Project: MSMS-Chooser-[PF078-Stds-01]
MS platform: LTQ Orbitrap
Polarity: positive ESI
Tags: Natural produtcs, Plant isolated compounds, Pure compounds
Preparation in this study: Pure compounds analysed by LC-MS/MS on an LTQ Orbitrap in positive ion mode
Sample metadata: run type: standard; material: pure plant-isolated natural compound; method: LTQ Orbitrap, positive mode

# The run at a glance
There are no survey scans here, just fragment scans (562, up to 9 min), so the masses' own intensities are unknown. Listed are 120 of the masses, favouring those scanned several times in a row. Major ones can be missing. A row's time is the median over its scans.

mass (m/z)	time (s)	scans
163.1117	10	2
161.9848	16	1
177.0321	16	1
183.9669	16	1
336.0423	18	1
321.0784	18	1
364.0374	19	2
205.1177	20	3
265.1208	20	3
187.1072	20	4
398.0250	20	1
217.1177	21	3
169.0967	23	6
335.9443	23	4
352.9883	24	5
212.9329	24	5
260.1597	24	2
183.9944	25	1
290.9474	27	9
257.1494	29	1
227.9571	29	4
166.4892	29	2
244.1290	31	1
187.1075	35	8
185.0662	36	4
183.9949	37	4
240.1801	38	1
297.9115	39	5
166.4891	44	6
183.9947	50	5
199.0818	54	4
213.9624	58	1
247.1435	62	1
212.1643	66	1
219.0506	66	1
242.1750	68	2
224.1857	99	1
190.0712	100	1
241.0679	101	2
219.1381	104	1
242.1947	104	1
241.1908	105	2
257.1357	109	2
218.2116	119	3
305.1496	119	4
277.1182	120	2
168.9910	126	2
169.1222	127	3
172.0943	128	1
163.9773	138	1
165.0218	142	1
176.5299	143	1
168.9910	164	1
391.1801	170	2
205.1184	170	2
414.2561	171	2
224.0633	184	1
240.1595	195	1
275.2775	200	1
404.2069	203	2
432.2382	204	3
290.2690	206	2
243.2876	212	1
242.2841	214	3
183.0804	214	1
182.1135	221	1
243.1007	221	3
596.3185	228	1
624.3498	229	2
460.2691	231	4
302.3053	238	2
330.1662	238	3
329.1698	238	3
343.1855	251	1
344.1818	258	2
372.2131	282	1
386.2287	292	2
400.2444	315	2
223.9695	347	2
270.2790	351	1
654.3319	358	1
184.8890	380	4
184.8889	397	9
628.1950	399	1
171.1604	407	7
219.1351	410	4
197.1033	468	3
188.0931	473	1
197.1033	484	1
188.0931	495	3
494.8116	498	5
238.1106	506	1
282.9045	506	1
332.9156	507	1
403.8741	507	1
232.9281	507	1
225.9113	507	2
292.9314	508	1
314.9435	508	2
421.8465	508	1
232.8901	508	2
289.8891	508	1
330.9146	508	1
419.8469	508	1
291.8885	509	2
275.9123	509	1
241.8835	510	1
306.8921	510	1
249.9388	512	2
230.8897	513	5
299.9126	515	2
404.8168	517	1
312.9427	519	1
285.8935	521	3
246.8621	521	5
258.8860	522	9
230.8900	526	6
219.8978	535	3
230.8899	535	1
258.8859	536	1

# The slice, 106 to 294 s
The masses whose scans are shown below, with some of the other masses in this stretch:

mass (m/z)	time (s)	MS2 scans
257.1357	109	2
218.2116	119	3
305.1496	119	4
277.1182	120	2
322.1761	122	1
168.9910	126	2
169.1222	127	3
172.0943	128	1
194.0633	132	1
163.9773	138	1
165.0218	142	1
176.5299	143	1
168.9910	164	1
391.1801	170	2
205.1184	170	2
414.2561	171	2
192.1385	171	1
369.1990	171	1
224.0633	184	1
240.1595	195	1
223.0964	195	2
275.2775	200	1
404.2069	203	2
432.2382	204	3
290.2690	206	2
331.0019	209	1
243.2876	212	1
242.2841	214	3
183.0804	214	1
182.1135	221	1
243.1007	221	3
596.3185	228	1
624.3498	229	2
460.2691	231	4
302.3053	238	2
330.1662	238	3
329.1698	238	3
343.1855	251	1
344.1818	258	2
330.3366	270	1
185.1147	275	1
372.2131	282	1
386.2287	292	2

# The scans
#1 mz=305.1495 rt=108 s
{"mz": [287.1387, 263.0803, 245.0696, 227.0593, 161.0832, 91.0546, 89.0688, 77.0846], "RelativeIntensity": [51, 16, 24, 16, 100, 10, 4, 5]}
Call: Ion formula probably C16H21N2O4+.
Peaks: 287.1387 C16H19N2O3+ (loss of H2O); 245.0696 C13H11NO4+•; 161.0832 C10H11NO+•; 91.0546 C7H7+

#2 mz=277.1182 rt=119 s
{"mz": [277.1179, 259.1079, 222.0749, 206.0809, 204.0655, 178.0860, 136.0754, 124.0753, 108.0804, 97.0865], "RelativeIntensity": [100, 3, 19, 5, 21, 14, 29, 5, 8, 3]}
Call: Composition C14H17N2O4+; not identified further.
Peaks: 277.1179 precursor; 259.1079 C14H15N2O3+ (loss of H2O); 222.0749 C11H12NO4+ (loss of C3H5N); 206.0809 C11H12NO3+ (loss of C3H5NO); 204.0655 C11H10NO3+ (loss of C3H7NO); 178.0860 C10H12NO2+ (loss of C4H5NO2); 136.0754 C8H10NO+; 124.0753 C7H10NO+; 108.0804 C7H10N+

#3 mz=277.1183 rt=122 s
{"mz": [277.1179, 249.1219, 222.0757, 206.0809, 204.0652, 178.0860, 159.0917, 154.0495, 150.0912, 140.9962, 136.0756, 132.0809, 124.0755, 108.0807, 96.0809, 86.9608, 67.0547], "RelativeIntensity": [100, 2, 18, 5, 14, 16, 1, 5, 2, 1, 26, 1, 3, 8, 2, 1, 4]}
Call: Likely formula C14H16N2O4 ([M+H]+, ion C14H17N2O4+).
Peaks: 277.1179 precursor; 249.1219 C13H17N2O3+ (loss of CO); 222.0757 C11H12NO4+ (loss of C3H5N); 206.0809 C11H12NO3+ (loss of C3H5NO); 204.0652 C11H10NO3+ (loss of C3H7NO); 178.0860 C10H12NO2+ (loss of C4H5NO2); 159.0917 C10H11N2+; 154.0495 C7H8NO3+; 150.0912 C9H12NO+; 136.0756 C8H10NO+; 132.0809 C9H10N+; 124.0755 C7H10NO+; 108.0807 C7H10N+; 96.0809 C6H10N+; 67.0547 C5H7+

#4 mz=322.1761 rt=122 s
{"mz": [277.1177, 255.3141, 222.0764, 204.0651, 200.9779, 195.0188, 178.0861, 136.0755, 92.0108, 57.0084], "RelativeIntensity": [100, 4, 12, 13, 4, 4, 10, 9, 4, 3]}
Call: Ion formula probably C16H24N3O4+.
Chance of each structure for C16H23N3O4 [M+H]+: CCCOC(=O)c1ccc(NC(=O)C(=O)NCCN(C)C)cc1 (10%); something else (90%)
Peaks: 277.1177 C14H17N2O4+ (loss of C2H7N); 222.0764 C11H12NO4+; 204.0651 C11H10NO3+; 178.0861 C10H12NO2+; 136.0755 C8H10NO+

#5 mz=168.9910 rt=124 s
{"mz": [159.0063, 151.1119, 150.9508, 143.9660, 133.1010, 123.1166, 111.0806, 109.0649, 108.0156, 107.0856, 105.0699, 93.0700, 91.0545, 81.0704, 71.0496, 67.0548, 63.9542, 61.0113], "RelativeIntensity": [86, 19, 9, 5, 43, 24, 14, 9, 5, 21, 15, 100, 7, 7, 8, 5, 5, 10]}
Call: Formula: undetermined. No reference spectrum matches.

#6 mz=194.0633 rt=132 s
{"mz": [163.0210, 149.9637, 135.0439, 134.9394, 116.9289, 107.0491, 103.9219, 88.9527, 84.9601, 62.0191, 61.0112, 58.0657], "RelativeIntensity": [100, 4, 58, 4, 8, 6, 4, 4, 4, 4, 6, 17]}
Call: Precursor loses CH5N to 163.0210. Formula: undetermined. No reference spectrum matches.

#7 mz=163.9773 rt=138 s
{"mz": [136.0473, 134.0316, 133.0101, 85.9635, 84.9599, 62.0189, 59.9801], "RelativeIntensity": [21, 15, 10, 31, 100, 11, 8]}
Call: Ion formula probably C4H4Cl2N3+.

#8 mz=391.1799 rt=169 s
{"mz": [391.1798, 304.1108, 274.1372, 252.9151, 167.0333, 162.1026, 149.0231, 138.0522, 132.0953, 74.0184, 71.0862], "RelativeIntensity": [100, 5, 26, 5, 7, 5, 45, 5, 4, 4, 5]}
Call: Low-mass fragments fit 71.0862 C5H11+. Tentative formulas, best first: C19H27N4O3S+ 0.11. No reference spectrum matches.

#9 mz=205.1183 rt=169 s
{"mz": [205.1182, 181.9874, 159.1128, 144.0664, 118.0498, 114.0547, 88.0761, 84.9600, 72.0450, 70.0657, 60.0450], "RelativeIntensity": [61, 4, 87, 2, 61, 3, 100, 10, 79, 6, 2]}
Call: Likely formula C8H16N2O4 ([M+H]+, ion C8H17N2O4+). Likely class: Carboxylic acids and derivatives.
Chance of each structure for C8H16N2O4 [M+H]+: CCNC(=O)CC(NCCO)C(=O)O (in silico) (9%); CN(C)C(=O)CC(NCCO)C(=O)O (in silico) (3%); something else (88%)
Peaks: 205.1182 precursor; 159.1128 C7H15N2O2+ (loss of CH2O2); 118.0498 C4H8NO3+ (loss of C4H9NO); 88.0761 C4H10NO+; 72.0450 C3H6NO+; 70.0657 C4H8N+

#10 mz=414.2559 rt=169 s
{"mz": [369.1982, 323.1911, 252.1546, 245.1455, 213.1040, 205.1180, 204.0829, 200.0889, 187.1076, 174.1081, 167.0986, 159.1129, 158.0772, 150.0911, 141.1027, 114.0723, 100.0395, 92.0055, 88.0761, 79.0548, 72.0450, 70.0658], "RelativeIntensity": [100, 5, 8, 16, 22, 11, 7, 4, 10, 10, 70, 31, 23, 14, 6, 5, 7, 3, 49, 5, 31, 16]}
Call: Precursor loses C2H7N to 369.1982. Low-mass fragments fit 141.1027 C7H13N2O+, 100.0395 C4H6NO2+, 88.0761 C4H10NO+, 72.0450 C3H6NO+, 70.0658 C4H8N+. Often a marker: 70.0658 (proline immonium); isomers are possible. Formula: undetermined. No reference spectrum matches.

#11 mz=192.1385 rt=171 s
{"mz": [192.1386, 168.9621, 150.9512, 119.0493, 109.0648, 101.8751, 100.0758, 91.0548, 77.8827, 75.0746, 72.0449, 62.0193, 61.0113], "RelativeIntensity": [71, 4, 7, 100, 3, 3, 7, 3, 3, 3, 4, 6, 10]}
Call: Composition C12H18NO+; not identified further. Likely class: Benzene and substituted derivatives.
Peaks: 192.1386 precursor; 119.0493 C8H7O+ (loss of C4H11N); 100.0758 C5H10NO+ (loss of C7H8); 72.0449 C3H6NO+

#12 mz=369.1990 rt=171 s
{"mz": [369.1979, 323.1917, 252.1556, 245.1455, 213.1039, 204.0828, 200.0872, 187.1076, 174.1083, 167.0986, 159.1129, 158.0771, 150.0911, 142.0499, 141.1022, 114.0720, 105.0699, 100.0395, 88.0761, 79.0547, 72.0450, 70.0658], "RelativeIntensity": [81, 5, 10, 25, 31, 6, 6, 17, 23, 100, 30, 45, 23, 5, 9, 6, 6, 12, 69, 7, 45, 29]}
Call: Low-mass fragments fit 105.0699 C8H9+, 100.0395 C4H6NO2+, 88.0761 C4H10NO+, 79.0547 C6H7+, 72.0450 C3H6NO+, 70.0658 C4H8N+. Often a marker: 70.0658 (proline immonium); isomers are possible. Formula: undetermined. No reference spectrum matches.

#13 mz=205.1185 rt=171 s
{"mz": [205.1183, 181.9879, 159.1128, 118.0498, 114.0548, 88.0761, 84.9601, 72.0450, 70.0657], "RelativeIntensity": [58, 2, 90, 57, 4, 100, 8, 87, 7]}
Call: Likely formula C8H16N2O4 ([M+H]+, ion C8H17N2O4+). Likely class: Carboxylic acids and derivatives.
Chance of each structure for C8H16N2O4 [M+H]+: CCNC(=O)CC(NCCO)C(=O)O (in silico) (9%); CN(C)C(=O)CC(NCCO)C(=O)O (in silico) (3%); something else (88%)
Peaks: 205.1183 precursor; 159.1128 C7H15N2O2+ (loss of CH2O2); 118.0498 C4H8NO3+ (loss of C4H9NO); 88.0761 C4H10NO+; 72.0450 C3H6NO+; 70.0657 C4H8N+

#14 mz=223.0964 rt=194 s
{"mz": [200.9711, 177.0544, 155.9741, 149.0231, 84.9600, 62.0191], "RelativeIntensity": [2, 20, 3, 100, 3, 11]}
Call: Diethyl phthalate, CCOC(=O)c1ccccc1C(=O)OCC; C12H14O4, [M+H]+. No standard was run. Likely class: Benzene and substituted derivatives.
Chance of each structure for C12H14O4 [M+H]+: Diethyl phthalate, CCOC(=O)c1ccccc1C(=O)OCC (90%); 3,3-diethoxy-2-benzofuran-1-one, CCOC1(OCC)OC(=O)c2ccccc21 (5%); something else (5%)
Peaks: 177.0544 C10H9O3+ (loss of C2H6O); 149.0231 C8H5O3+ (loss of C4H10O)

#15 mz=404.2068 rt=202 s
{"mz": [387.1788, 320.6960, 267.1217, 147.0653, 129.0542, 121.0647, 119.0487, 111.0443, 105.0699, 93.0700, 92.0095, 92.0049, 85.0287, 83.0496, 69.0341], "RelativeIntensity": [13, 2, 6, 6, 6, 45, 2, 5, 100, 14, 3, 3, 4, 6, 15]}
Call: Likely formula C22H26O6 ([M+NH4]+, ion C22H30NO6+).
Chance of each structure for C22H26O6 [M+NH4]+: Cc1ccc(C2OC3COC(c4ccc(C)cc4)OC3C(C(O)CO)O2)cc1 (47%); Cc1ccc(C2OCC(C(O)C(O)C3COC(c4ccc(C)cc4)O3)O2)cc1 (9%); Cc1ccccc1C1OC2COC(c3ccccc3C)OC2C(C(O)CO)O1 (4%); Cc1ccc(C2OCC(C3OC(c4ccc(C)cc4)OC3C(O)CO)O2)cc1 (3%); something else (37%)
Peaks: 387.1788 C22H27O6+ (loss of NH3); 267.1217 C14H19O5+; 147.0653 C6H11O4+; 129.0542 C6H9O3+; 121.0647 C8H9O+; 111.0443 C6H7O2+; 105.0699 C8H9+; 93.0700 C7H9+; 85.0287 C4H5O2+; 83.0496 C5H7O+; 69.0341 C4H5O+

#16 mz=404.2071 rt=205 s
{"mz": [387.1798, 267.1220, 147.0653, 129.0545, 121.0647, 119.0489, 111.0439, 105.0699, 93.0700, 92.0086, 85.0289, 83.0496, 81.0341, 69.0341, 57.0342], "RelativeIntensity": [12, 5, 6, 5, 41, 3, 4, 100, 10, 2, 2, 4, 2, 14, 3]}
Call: Likely formula C22H26O6 ([M+NH4]+, ion C22H30NO6+).
Chance of each structure for C22H26O6 [M+NH4]+: Cc1ccc(C2OC3COC(c4ccc(C)cc4)OC3C(C(O)CO)O2)cc1 (47%); Cc1ccc(C2OCC(C(O)C(O)C3COC(c4ccc(C)cc4)O3)O2)cc1 (9%); Cc1ccccc1C1OC2COC(c3ccccc3C)OC2C(C(O)CO)O1 (4%); Cc1ccc(C2OCC(C3OC(c4ccc(C)cc4)OC3C(O)CO)O2)cc1 (3%); something else (37%)
Peaks: 387.1798 C22H27O6+ (loss of NH3); 267.1220 C14H19O5+; 147.0653 C6H11O4+; 129.0545 C6H9O3+; 121.0647 C8H9O+; 105.0699 C8H9+; 93.0700 C7H9+; 83.0496 C5H7O+; 69.0341 C4H5O+

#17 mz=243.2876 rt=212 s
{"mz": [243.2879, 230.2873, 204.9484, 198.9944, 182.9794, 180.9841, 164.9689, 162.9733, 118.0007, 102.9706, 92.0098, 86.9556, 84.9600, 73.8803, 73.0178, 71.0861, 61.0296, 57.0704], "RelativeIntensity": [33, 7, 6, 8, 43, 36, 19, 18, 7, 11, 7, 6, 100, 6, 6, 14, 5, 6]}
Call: Ion formula probably C16H36N+. The selected precursor is its M+1 isotope peak.

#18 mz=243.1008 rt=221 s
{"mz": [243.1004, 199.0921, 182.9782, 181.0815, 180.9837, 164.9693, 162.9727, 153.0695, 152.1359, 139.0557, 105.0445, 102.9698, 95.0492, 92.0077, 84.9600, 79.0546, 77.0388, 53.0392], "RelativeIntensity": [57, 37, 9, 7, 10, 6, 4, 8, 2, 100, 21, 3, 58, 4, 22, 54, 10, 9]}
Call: Low-mass fragments fit 105.0445 C6H5N2+, 79.0546 C6H7+, 77.0388 C6H5+, 53.0392 C4H5+. Formula: undetermined. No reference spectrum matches.

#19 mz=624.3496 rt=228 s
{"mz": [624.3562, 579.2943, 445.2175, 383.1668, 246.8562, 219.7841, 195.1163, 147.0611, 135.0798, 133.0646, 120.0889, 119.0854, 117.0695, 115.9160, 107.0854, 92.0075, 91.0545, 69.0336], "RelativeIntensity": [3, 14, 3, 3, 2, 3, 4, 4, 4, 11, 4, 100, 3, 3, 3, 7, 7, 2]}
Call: Precursor loses C2H7N to 579.2943. Low-mass fragments fit 119.0854 C9H11+, 91.0545 C7H7+. Formula: undetermined. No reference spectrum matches.

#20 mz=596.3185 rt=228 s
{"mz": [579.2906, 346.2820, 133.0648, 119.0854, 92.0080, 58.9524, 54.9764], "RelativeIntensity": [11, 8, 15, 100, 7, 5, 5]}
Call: Precursor loses NH3 to 579.2906. Low-mass fragments fit 119.0854 C9H11+. Tentative formulas, best first: C29H46N3O10+ 0.29. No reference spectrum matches.

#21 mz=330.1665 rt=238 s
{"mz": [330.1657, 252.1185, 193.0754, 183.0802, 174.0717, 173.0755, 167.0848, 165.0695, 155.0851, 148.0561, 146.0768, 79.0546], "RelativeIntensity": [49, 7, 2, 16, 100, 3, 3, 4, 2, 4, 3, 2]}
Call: Tentative formulas, best first: C20H22F2NO+ 0.09. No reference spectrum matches.

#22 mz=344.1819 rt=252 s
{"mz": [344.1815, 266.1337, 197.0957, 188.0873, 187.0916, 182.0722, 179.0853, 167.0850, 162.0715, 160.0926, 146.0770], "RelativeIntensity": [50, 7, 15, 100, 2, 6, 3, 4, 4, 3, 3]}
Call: Tentative formulas, best first: C21H24F2NO+ 0.18. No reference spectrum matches.

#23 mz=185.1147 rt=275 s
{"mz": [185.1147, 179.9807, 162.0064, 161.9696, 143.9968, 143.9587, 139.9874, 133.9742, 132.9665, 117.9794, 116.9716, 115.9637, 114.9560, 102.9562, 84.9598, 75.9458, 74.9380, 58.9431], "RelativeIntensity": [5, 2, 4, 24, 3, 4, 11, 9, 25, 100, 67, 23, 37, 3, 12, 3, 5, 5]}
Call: Reads as inorganic or metal-containing ion.

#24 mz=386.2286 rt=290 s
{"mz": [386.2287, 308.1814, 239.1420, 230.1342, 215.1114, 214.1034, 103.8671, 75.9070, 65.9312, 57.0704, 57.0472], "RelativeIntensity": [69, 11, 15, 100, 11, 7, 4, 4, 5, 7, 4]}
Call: Precursor loses C6H6 to 308.1814. Low-mass fragments fit 57.0704 C4H9+. Formula: undetermined. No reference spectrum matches.

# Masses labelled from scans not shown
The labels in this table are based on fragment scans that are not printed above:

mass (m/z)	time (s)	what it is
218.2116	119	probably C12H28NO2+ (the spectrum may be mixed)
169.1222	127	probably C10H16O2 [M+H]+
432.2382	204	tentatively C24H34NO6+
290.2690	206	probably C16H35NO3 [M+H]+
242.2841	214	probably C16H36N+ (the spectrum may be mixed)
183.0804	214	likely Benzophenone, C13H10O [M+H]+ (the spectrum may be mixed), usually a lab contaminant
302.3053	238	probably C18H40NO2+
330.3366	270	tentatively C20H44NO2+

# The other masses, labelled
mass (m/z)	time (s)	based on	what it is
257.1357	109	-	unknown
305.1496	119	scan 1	tentatively C16H21N2O4+
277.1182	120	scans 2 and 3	probably C14H16N2O4 [M+H]+
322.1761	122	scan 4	tentatively C16H24N3O4+
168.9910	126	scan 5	unknown
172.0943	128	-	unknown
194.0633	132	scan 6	unknown
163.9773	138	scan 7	tentatively C4H4Cl2N3+
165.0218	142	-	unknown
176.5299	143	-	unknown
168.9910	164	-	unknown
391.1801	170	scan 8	unknown
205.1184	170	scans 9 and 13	probably C8H16N2O4 [M+H]+
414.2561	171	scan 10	unknown
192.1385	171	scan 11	C12H18NO+
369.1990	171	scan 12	unknown
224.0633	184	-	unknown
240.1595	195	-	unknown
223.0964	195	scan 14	Diethyl phthalate, C12H14O4 [M+H]+, usually a lab contaminant
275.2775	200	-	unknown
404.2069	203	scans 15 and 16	probably C22H26O6 [M+NH4]+
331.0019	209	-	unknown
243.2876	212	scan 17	perhaps an isotope peak of C16H36N+
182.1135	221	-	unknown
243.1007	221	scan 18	unknown
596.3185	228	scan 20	unknown
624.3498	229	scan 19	unknown
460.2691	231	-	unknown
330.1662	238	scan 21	unknown
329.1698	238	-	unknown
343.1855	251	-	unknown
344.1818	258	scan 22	unknown
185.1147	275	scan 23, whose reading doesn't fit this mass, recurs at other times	unknown (perhaps background, or a peak's tail)
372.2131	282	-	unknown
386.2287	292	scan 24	unknown